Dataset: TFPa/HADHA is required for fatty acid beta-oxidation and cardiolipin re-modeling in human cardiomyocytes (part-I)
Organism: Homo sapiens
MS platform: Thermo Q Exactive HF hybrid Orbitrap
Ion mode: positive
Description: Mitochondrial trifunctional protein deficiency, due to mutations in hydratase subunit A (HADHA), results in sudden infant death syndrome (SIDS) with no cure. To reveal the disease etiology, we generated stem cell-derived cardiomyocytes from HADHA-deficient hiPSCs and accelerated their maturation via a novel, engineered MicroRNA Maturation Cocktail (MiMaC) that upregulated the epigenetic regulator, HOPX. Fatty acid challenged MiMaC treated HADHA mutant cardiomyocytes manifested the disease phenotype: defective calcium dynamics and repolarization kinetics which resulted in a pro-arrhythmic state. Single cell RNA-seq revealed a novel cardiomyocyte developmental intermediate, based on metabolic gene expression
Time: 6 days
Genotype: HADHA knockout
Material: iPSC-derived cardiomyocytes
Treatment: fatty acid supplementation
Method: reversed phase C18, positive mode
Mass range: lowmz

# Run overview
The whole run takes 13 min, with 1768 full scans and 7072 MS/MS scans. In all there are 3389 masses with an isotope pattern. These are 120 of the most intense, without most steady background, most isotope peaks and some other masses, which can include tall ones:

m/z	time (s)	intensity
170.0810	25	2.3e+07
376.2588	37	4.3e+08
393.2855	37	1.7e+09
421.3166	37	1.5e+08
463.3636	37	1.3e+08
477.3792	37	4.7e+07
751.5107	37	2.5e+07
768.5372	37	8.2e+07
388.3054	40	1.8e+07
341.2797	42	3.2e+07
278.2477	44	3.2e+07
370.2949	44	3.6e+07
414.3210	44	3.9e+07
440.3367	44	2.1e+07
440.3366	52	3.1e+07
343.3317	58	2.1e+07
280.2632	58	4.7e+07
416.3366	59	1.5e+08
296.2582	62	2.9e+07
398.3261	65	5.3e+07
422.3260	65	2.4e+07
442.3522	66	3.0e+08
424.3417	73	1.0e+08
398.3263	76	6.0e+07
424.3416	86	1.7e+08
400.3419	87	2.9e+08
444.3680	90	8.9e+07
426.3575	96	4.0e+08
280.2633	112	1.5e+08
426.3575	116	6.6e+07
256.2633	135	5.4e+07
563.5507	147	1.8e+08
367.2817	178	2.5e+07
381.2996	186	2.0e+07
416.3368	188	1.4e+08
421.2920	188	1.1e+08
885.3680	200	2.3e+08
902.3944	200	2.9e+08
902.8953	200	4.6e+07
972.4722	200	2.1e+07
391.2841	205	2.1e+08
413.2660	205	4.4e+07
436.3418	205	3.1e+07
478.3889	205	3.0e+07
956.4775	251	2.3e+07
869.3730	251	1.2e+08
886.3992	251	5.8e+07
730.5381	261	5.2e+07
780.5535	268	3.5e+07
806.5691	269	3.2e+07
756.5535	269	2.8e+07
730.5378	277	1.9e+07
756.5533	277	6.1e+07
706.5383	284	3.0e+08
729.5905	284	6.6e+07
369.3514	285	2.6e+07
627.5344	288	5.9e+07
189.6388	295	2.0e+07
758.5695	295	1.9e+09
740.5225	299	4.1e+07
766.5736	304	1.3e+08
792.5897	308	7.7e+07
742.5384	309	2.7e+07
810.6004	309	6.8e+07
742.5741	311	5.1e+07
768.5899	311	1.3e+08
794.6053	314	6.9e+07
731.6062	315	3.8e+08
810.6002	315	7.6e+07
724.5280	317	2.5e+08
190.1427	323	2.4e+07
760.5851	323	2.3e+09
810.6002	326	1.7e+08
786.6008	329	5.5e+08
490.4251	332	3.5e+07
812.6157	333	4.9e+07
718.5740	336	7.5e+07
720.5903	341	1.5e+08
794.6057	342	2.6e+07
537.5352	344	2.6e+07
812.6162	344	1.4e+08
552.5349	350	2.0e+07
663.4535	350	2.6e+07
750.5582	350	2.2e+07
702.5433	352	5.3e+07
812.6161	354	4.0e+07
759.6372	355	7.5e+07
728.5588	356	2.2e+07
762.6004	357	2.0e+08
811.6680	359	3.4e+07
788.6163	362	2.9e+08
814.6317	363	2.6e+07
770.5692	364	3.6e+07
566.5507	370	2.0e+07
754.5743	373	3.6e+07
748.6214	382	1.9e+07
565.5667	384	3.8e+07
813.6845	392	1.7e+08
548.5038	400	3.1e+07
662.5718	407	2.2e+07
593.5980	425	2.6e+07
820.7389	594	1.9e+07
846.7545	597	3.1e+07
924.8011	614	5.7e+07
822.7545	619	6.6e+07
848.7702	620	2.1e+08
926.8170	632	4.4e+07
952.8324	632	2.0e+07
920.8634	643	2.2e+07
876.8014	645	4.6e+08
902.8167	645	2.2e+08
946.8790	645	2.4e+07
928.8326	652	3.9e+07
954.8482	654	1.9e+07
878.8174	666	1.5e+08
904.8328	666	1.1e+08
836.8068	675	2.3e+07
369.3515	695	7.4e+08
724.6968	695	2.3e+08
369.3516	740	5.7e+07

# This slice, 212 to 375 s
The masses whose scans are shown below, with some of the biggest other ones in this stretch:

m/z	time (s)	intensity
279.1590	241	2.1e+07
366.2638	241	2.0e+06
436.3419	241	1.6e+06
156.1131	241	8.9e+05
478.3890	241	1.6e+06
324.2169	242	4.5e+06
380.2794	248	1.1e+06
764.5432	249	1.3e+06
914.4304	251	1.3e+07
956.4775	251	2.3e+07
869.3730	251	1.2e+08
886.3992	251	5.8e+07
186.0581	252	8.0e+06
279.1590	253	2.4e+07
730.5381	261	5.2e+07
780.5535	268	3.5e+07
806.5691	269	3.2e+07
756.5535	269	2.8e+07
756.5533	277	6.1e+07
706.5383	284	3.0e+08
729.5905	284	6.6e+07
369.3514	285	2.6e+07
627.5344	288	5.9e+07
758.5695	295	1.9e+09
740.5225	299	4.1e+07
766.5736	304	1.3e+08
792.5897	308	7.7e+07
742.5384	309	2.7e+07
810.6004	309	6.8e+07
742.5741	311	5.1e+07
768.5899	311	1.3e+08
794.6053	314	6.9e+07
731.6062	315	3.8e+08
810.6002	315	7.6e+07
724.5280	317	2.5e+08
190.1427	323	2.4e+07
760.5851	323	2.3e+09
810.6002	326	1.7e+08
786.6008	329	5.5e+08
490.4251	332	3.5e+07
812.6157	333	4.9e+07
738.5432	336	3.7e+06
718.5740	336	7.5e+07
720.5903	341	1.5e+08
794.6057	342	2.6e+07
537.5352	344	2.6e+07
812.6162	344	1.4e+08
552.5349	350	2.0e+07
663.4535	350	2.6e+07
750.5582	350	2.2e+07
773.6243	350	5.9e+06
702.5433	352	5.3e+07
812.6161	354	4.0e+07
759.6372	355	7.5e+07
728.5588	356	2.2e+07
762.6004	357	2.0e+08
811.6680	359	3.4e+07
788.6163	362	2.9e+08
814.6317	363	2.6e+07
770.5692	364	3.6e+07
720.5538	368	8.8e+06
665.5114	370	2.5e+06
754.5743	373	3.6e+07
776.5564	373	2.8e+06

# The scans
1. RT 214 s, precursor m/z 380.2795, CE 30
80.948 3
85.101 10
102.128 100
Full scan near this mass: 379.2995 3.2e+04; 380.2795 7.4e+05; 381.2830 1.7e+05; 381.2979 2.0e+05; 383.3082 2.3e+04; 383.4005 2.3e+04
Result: Tentative composition C22H38NO4+. Confidence 0.74.
Peaks: m/z 85.101 C6H13+; m/z 102.128 C6H16N+

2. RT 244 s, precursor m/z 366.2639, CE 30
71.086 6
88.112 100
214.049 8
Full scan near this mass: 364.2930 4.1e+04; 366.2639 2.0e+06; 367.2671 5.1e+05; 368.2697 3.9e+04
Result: Tentative composition C21H36NO4+. Confidence 0.74.
Peaks: m/z 71.086 C5H11+; m/z 88.112 C5H14N+

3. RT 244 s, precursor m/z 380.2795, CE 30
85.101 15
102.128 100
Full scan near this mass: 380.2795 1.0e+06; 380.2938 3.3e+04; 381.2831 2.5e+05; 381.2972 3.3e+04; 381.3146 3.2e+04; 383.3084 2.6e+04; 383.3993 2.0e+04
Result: Tentative composition C22H38NO4+. Confidence 0.84.
Peaks: m/z 85.101 C6H13+; m/z 102.128 C6H16N+

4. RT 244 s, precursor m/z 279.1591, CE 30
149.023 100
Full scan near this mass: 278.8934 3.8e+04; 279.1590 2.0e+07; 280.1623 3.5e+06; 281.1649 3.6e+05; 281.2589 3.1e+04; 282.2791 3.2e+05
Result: Tentatively Dibutyl phthalate, CCCCOC(=O)c1ccccc1C(=O)OCCCC or a related isomer (C16H22O4, [M+H]+). Confidence 0.57. Likely class: Benzene and substituted derivatives.
Candidates for C16H22O4 [M+H]+, with the chance of each: Dibutyl phthalate, CCCCOC(=O)c1ccccc1C(=O)OCCCC: 44%; Diisobutyl phthalate, CC(C)COC(=O)c1ccccc1C(=O)OCC(C)C: 6%; Octyl hydrogen phthalate, CCCCCCCCOC(=O)c1ccccc1C(=O)O: 5%; something else: 45%
Peaks: m/z 149.023 C8H5O3+

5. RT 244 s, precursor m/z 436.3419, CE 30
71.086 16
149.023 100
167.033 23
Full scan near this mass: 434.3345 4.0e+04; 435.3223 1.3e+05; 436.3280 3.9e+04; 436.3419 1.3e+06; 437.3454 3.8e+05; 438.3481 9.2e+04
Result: Likely formula C26H42O4 ([M+NH4]+, ion C26H46NO4+). Confidence 0.93. Likely class: Benzene and substituted derivatives.
Candidates for C26H42O4 [M+NH4]+, with the chance of each: Dinonyl phthalate, CCCCCCCCCOC(=O)c1ccccc1C(=O)OCCCCCCCCC: 11%; Octyl decyl phthalate, CCCCCCCCCCOC(=O)c1ccccc1C(=O)OCCCCCCCC: 5%; 1-O-heptyl 2-O-undecyl benzene-1,2-dicarboxylate, CCCCCCCCCCCOC(=O)c1ccccc1C(=O)OCCCCCCC: 4%; bis(2-ethylheptyl) benzene-1,2-dicarboxylate, CCCCCC(CC)COC(=O)c1ccccc1C(=O)OCC(CC)CCCCC: 3%; something else: 77%
Peaks: m/z 71.086 C5H11+; m/z 149.023 C8H5O3+; m/z 167.033 C8H7O4+

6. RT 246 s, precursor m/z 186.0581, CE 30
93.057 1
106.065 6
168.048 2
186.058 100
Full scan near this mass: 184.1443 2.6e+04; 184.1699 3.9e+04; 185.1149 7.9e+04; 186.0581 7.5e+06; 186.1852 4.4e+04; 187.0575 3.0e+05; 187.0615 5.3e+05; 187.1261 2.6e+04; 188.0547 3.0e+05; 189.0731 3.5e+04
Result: Tentative composition C8H12NO2S+. This spectrum alone may not be enough to confirm it. Confidence 0.81.
Peaks: m/z 93.057 C6H7N+•; m/z 106.065 C7H8N+; m/z 168.048 C8H10NOS+; m/z 186.058 precursor

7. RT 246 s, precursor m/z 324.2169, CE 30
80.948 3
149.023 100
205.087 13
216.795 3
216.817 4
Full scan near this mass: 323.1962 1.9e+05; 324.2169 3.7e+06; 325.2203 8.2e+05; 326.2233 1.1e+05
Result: Likely formula C18H26O4 ([M+NH4]+, ion C18H30NO4+). Confidence 0.98. Likely class: Benzene and substituted derivatives.
Candidates for C18H26O4 [M+NH4]+, with the chance of each: 1-O-butyl 2-O-hexyl benzene-1,2-dicarboxylate, CCCCCCOC(=O)c1ccccc1C(=O)OCCCC: 12%; something else: 88%
Peaks: m/z 149.023 C8H5O3+

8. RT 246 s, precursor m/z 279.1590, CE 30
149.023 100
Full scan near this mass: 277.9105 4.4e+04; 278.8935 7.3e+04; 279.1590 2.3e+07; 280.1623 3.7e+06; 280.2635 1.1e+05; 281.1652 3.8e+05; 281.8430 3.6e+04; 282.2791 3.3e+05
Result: Tentatively Dibutyl phthalate, CCCCOC(=O)c1ccccc1C(=O)OCCCC or a related isomer (C16H22O4, [M+H]+). Confidence 0.57. Likely class: Benzene and substituted derivatives.
Candidates for C16H22O4 [M+H]+, with the chance of each: Dibutyl phthalate, CCCCOC(=O)c1ccccc1C(=O)OCCCC: 44%; Diisobutyl phthalate, CC(C)COC(=O)c1ccccc1C(=O)OCC(C)C: 6%; Octyl hydrogen phthalate, CCCCCCCCOC(=O)c1ccccc1C(=O)O: 5%; something else: 45%
Peaks: m/z 149.023 C8H5O3+

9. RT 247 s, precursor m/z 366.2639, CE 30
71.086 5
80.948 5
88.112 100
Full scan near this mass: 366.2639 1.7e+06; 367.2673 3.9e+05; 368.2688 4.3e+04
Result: Tentative composition C21H36NO4+. Confidence 0.74.
Peaks: m/z 71.086 C5H11+; m/z 88.112 C5H14N+

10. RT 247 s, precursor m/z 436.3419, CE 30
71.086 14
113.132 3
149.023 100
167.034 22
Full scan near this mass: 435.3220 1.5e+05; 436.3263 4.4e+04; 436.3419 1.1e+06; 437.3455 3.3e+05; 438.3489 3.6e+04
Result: Likely formula C26H42O4 ([M+NH4]+, ion C26H46NO4+). Confidence 0.93.
Candidates for C26H42O4 [M+NH4]+, with the chance of each: Dinonyl phthalate, CCCCCCCCCOC(=O)c1ccccc1C(=O)OCCCCCCCCC: 11%; Octyl decyl phthalate, CCCCCCCCCCOC(=O)c1ccccc1C(=O)OCCCCCCCC: 5%; 1-O-heptyl 2-O-undecyl benzene-1,2-dicarboxylate, CCCCCCCCCCCOC(=O)c1ccccc1C(=O)OCCCCCCC: 4%; bis(2-ethylheptyl) benzene-1,2-dicarboxylate, CCCCCC(CC)COC(=O)c1ccccc1C(=O)OCC(CC)CCCCC: 3%; something else: 77%
Peaks: m/z 71.086 C5H11+; m/z 149.023 C8H5O3+; m/z 167.034 C8H7O4+

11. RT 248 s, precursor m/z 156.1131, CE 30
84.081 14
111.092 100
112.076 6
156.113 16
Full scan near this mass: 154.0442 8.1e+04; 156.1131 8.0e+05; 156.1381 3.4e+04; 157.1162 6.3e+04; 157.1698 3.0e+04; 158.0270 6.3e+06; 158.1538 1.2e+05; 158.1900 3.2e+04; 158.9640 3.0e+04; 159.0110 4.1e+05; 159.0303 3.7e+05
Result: Likely formula C7H13N3O ([M+H]+, ion C7H14N3O+). Confidence 0.71. Likely class: Carboxylic acids and derivatives.
Peaks: m/z 84.081 C5H10N+; m/z 111.092 C6H11N2+; m/z 112.076 C6H10NO+; m/z 156.113 precursor

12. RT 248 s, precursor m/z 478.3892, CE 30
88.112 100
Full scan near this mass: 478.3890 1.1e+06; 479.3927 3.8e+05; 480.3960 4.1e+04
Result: Tentative composition C29H52NO4+. Confidence 0.74.
Peaks: m/z 88.112 C5H14N+

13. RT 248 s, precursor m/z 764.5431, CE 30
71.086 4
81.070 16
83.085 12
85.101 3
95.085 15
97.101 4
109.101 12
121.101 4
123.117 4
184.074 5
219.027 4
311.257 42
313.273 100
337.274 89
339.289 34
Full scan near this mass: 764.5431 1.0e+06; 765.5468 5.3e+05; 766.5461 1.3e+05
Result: Tentative composition C40H79NO10P+. Confidence 0.74. Likely class: Glycerophospholipids.
Peaks: m/z 81.070 C6H9+; m/z 83.085 C6H11+; m/z 95.085 C7H11+; m/z 109.101 C8H13+; m/z 121.101 C9H13+; m/z 184.074 C5H15NO4P+; m/z 311.257 C19H35O3+; m/z 313.273 C19H37O3+; m/z 337.274 C21H37O3+; m/z 339.289 C21H39O3+

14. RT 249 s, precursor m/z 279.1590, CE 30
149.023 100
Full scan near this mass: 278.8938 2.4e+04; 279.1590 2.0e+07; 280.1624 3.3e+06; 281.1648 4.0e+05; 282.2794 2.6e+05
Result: Likely formula C16H22O4 ([M+H]+, ion C16H23O4+). Confidence 0.72.
Candidates for C16H22O4 [M+H]+, with the chance of each: Dibutyl phthalate, CCCCOC(=O)c1ccccc1C(=O)OCCCC: 44%; Diisobutyl phthalate, CC(C)COC(=O)c1ccccc1C(=O)OCC(C)C: 9%; Octyl hydrogen phthalate, CCCCCCCCOC(=O)c1ccccc1C(=O)O: 6%; something else: 41%
Peaks: m/z 149.023 C8H5O3+

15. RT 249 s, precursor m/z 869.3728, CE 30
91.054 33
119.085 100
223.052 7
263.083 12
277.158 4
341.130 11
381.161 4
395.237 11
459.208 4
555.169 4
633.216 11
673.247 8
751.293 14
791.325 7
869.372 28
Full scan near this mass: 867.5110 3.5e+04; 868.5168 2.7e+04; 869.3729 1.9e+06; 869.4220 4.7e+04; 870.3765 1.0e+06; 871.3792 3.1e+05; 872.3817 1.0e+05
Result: Likely formula C53H58O7P2 ([M+H]+, ion C53H59O7P2+). Confidence 0.79.
Candidates for C53H58O7P2 [M+H]+, with the chance of each: CC(C)(c1ccccc1)c1ccc(OP2OCC3(CO2)COP(=O)(Oc2ccc(C(C)(C)c4ccccc4)cc2C(C)(C)c2ccccc2)OC3)c(C(C)(C)c2ccccc2)c1 (in silico): 15%; something else: 85%
Peaks: m/z 91.054 C7H7+; m/z 119.085 C9H11+; m/z 223.052 C11H12O3P+; m/z 263.083 C14H16O3P+; m/z 277.158 C20H21O+; m/z 341.130 C20H22O3P+; m/z 395.237 C29H31O+; m/z 459.208 C29H32O3P+; m/z 555.169 C29H33O7P2+; m/z 633.216 C35H39O7P2+; m/z 673.247 C38H43O7P2+; m/z 751.293 C44H49O7P2+; m/z 791.325 C47H53O7P2+; m/z 869.372 precursor

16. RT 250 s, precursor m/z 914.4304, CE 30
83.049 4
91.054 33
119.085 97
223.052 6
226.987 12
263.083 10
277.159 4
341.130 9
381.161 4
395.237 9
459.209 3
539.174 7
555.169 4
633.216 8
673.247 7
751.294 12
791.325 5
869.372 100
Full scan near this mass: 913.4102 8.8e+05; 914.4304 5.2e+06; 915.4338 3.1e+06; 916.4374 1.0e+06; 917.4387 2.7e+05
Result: Mass differences fit C2H7N to 869.372. Small ions: 119.085 C9H11+, 91.054 C7H7+. Commonly read as 91.054 (benzyl or tropylium), though other structures fit.

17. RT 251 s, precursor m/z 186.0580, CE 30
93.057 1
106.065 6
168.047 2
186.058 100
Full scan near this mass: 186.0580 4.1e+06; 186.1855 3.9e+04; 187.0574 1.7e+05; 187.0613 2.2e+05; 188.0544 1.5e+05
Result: Tentative composition C8H12NO2S+. This spectrum alone may not be enough to confirm it. Confidence 0.73.
Peaks: m/z 93.057 C6H7N+•; m/z 106.065 C7H8N+; m/z 168.047 C8H10NOS+; m/z 186.058 precursor

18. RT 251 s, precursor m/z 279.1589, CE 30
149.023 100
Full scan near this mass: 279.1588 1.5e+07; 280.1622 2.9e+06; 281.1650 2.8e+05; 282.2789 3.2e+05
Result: Tentatively Dibutyl phthalate, CCCCOC(=O)c1ccccc1C(=O)OCCCC or a related isomer (C16H22O4, [M+H]+). Confidence 0.62. Likely class: Benzene and substituted derivatives.
Candidates for C16H22O4 [M+H]+, with the chance of each: Dibutyl phthalate, CCCCOC(=O)c1ccccc1C(=O)OCCCC: 44%; Diisobutyl phthalate, CC(C)COC(=O)c1ccccc1C(=O)OCC(C)C: 7%; Octyl hydrogen phthalate, CCCCCCCCOC(=O)c1ccccc1C(=O)O: 5%; something else: 44%
Peaks: m/z 149.023 C8H5O3+

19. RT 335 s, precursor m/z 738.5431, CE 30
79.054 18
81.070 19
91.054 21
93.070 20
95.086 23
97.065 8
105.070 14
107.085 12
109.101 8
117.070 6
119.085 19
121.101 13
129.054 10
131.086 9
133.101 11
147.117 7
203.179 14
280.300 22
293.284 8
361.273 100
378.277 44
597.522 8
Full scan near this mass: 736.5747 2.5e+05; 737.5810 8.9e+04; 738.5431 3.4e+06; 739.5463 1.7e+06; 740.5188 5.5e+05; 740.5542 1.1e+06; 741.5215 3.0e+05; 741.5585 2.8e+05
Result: Tentative composition C42H77NO7P+.
Peaks: m/z 79.054 C6H7+; m/z 81.070 C6H9+; m/z 91.054 C7H7+; m/z 93.070 C7H9+; m/z 95.086 C7H11+; m/z 97.065 C6H9O+; m/z 105.070 C8H9+; m/z 107.085 C8H11+; m/z 109.101 C8H13+; m/z 117.070 C9H9+; m/z 119.085 C9H11+; m/z 121.101 C9H13+; m/z 129.054 C6H9O3+; m/z 131.086 C10H11+; m/z 133.101 C10H13+; m/z 147.117 C11H15+; m/z 203.179 C15H23+; m/z 280.300 C19H38N+; m/z 293.284 C20H37O+; m/z 361.273 C23H37O3+; m/z 378.277 C19H41NO4P+; m/z 597.522 C40H69O3+

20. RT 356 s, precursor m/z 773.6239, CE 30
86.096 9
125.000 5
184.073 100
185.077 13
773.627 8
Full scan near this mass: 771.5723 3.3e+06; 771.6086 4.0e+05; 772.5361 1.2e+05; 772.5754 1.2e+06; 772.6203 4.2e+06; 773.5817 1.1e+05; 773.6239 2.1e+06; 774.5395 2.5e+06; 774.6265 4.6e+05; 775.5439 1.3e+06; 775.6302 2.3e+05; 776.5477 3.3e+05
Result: [M+H]+ of PC O-36:2, C44H86NO7P. What was isolated is the M+1 isotope of that ion. Confidence 0.92.

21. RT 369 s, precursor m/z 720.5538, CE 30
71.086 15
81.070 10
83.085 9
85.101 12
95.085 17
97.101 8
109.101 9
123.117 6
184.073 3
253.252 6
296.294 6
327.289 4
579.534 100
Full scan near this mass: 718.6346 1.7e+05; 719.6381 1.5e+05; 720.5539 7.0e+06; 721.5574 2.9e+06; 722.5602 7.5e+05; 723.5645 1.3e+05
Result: [M+H]+ of PE 34:0, C39H78NO8P (rule-based lipid annotation).
Peaks: m/z 71.086 C5H11+; m/z 81.070 C6H9+; m/z 83.085 C6H11+; m/z 85.101 C6H13+; m/z 95.085 C7H11+; m/z 97.101 C7H13+; m/z 109.101 C8H13+; m/z 123.117 C9H15+; m/z 253.252 C17H33O+; m/z 296.294 C19H38NO+; m/z 327.289 C20H39O3+; m/z 579.534 C37H71O4+

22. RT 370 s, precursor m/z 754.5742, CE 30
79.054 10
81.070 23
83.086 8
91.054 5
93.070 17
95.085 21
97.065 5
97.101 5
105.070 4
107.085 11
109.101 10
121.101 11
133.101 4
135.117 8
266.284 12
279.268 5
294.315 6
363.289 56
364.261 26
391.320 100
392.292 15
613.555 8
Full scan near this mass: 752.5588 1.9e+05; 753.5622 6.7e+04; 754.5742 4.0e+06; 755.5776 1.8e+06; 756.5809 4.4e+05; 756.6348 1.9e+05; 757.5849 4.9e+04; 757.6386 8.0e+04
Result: [M+H]+ of PE O-38:4, C43H80NO7P. Confidence 0.97.
Peaks: m/z 79.054 C6H7+; m/z 81.070 C6H9+; m/z 83.086 C6H11+; m/z 91.054 C7H7+; m/z 93.070 C7H9+; m/z 95.085 C7H11+; m/z 97.065 C6H9O+; m/z 97.101 C7H13+; m/z 107.085 C8H11+; m/z 109.101 C8H13+; m/z 121.101 C9H13+; m/z 135.117 C10H15+; m/z 266.284 C18H36N+; m/z 279.268 C19H35O+; m/z 294.315 C20H40N+; m/z 363.289 C23H39O3+; m/z 364.261 C18H39NO4P+; m/z 391.320 C25H43O3+; m/z 392.292 C20H43NO4P+; m/z 613.555 C41H73O3+

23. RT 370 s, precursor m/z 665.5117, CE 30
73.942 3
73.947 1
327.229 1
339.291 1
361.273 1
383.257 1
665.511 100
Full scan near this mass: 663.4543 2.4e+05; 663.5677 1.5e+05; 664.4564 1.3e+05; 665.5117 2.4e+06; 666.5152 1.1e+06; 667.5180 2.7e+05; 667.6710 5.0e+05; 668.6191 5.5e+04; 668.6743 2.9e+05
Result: Tentative composition C41H70NaO5+.

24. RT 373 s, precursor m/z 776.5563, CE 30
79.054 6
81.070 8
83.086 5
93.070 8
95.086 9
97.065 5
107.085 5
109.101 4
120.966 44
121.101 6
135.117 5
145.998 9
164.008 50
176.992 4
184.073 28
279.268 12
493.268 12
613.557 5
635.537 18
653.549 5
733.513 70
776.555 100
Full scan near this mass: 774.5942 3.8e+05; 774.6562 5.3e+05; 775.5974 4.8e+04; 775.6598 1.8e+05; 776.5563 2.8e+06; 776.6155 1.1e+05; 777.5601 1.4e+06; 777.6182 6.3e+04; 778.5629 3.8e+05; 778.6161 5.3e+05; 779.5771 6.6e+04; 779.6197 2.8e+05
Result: Appears at about the same time as scan 22, and together they fit one molecule, C43H80NO7P, as [M+H]+ there and [M+Na]+ here. So this ion is probably C43H80NNaO7P+.
Peaks: m/z 79.054 C6H7+; m/z 81.070 C6H9+; m/z 83.086 C6H11+; m/z 93.070 C7H9+; m/z 95.086 C7H11+; m/z 97.065 C6H9O+; m/z 107.085 C8H11+; m/z 109.101 C8H13+; m/z 121.101 C9H13+; m/z 135.117 C10H15+; m/z 145.998 C2H6NNaO3P+; m/z 164.008 C2H8NNaO4P+; m/z 176.992 C3H7NaO5P+; m/z 279.268 C19H35O+; m/z 493.268 C25H43NaO6P+; m/z 613.557 C41H73O3+; m/z 733.513 C41H75NaO7P+; m/z 776.555 precursor

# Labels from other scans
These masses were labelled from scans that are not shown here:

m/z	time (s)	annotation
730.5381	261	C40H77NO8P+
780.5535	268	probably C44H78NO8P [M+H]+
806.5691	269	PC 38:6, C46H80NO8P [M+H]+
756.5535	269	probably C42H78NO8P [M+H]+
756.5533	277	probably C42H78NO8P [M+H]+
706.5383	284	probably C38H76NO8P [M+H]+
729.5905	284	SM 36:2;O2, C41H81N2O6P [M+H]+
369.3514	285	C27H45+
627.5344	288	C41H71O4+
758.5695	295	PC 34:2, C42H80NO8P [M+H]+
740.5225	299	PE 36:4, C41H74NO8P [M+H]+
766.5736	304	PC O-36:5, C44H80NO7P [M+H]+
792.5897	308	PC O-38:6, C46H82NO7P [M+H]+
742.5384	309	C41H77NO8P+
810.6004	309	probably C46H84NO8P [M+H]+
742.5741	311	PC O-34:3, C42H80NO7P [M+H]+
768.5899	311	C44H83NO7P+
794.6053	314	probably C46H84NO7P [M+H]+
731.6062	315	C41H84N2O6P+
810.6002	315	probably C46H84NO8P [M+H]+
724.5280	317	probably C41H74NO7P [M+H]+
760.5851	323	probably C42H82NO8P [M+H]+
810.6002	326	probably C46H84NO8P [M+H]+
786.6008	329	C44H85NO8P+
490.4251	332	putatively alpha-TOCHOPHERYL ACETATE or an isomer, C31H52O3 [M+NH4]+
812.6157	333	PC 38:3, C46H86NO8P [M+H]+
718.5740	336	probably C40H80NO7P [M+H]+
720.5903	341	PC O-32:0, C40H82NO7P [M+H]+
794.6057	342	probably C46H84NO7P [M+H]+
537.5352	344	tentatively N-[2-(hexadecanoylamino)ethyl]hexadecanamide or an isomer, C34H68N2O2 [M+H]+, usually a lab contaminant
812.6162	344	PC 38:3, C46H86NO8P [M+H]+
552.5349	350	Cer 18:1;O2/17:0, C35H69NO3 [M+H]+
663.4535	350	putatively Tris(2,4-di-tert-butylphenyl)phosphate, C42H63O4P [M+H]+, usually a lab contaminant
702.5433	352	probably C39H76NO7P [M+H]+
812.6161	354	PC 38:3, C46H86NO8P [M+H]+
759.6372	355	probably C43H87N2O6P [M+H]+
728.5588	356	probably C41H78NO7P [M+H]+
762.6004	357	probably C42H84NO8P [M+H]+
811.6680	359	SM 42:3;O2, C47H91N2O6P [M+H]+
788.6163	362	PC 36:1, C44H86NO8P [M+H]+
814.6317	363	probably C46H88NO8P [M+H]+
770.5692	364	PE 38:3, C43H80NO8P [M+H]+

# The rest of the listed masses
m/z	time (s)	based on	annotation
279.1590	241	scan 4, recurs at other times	tentatively Dibutyl phthalate or an isomer, C16H22O4 [M+H]+, usually a lab contaminant (perhaps background, or a peak's tail)
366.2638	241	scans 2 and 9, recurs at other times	tentatively C21H36NO4+ (perhaps background, or a peak's tail)
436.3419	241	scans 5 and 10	probably C26H42O4 [M+NH4]+
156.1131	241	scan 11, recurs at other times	probably C7H13N3O [M+H]+ (perhaps background, or a peak's tail)
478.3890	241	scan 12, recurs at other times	tentatively C29H52NO4+ (perhaps background, or a peak's tail)
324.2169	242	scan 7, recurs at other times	probably C18H26O4 [M+NH4]+ (perhaps background, or a peak's tail)
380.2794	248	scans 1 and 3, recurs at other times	tentatively C22H38NO4+ (perhaps background, or a peak's tail)
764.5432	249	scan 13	tentatively C40H79NO10P+
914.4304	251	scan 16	unlabelled
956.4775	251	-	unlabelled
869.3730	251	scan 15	probably C53H58O7P2 [M+H]+
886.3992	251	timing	probably [M+NH4]+ of the molecule that gives 869.3730 (C53H58O7P2)
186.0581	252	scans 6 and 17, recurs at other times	tentatively C8H12NO2S+ (perhaps background, or a peak's tail)
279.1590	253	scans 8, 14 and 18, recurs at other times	tentatively Dibutyl phthalate or an isomer, C16H22O4 [M+H]+, usually a lab contaminant (perhaps background, or a peak's tail)
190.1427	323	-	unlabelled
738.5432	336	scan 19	tentatively C42H77NO7P+
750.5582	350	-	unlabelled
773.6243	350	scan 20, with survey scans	probably an isotope peak of 772.6205
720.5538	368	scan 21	PE 34:0, C39H78NO8P [M+H]+
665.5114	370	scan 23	tentatively C41H70NaO5+
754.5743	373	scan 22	PE O-38:4, C43H80NO7P [M+H]+
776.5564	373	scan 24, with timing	probably [M+Na]+ of the molecule that gives 754.5743 (PE O-38:4)

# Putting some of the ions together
- At 251 s, 2 masses probably come from one molecule, C53H58O7P2: 869.3730 [M+H]+ and 886.3992 [M+NH4]+.
- At 373 s, 2 masses probably come from one molecule, PE O-38:4 (C43H80NO7P): 754.5743 [M+H]+ and 776.5564 [M+Na]+.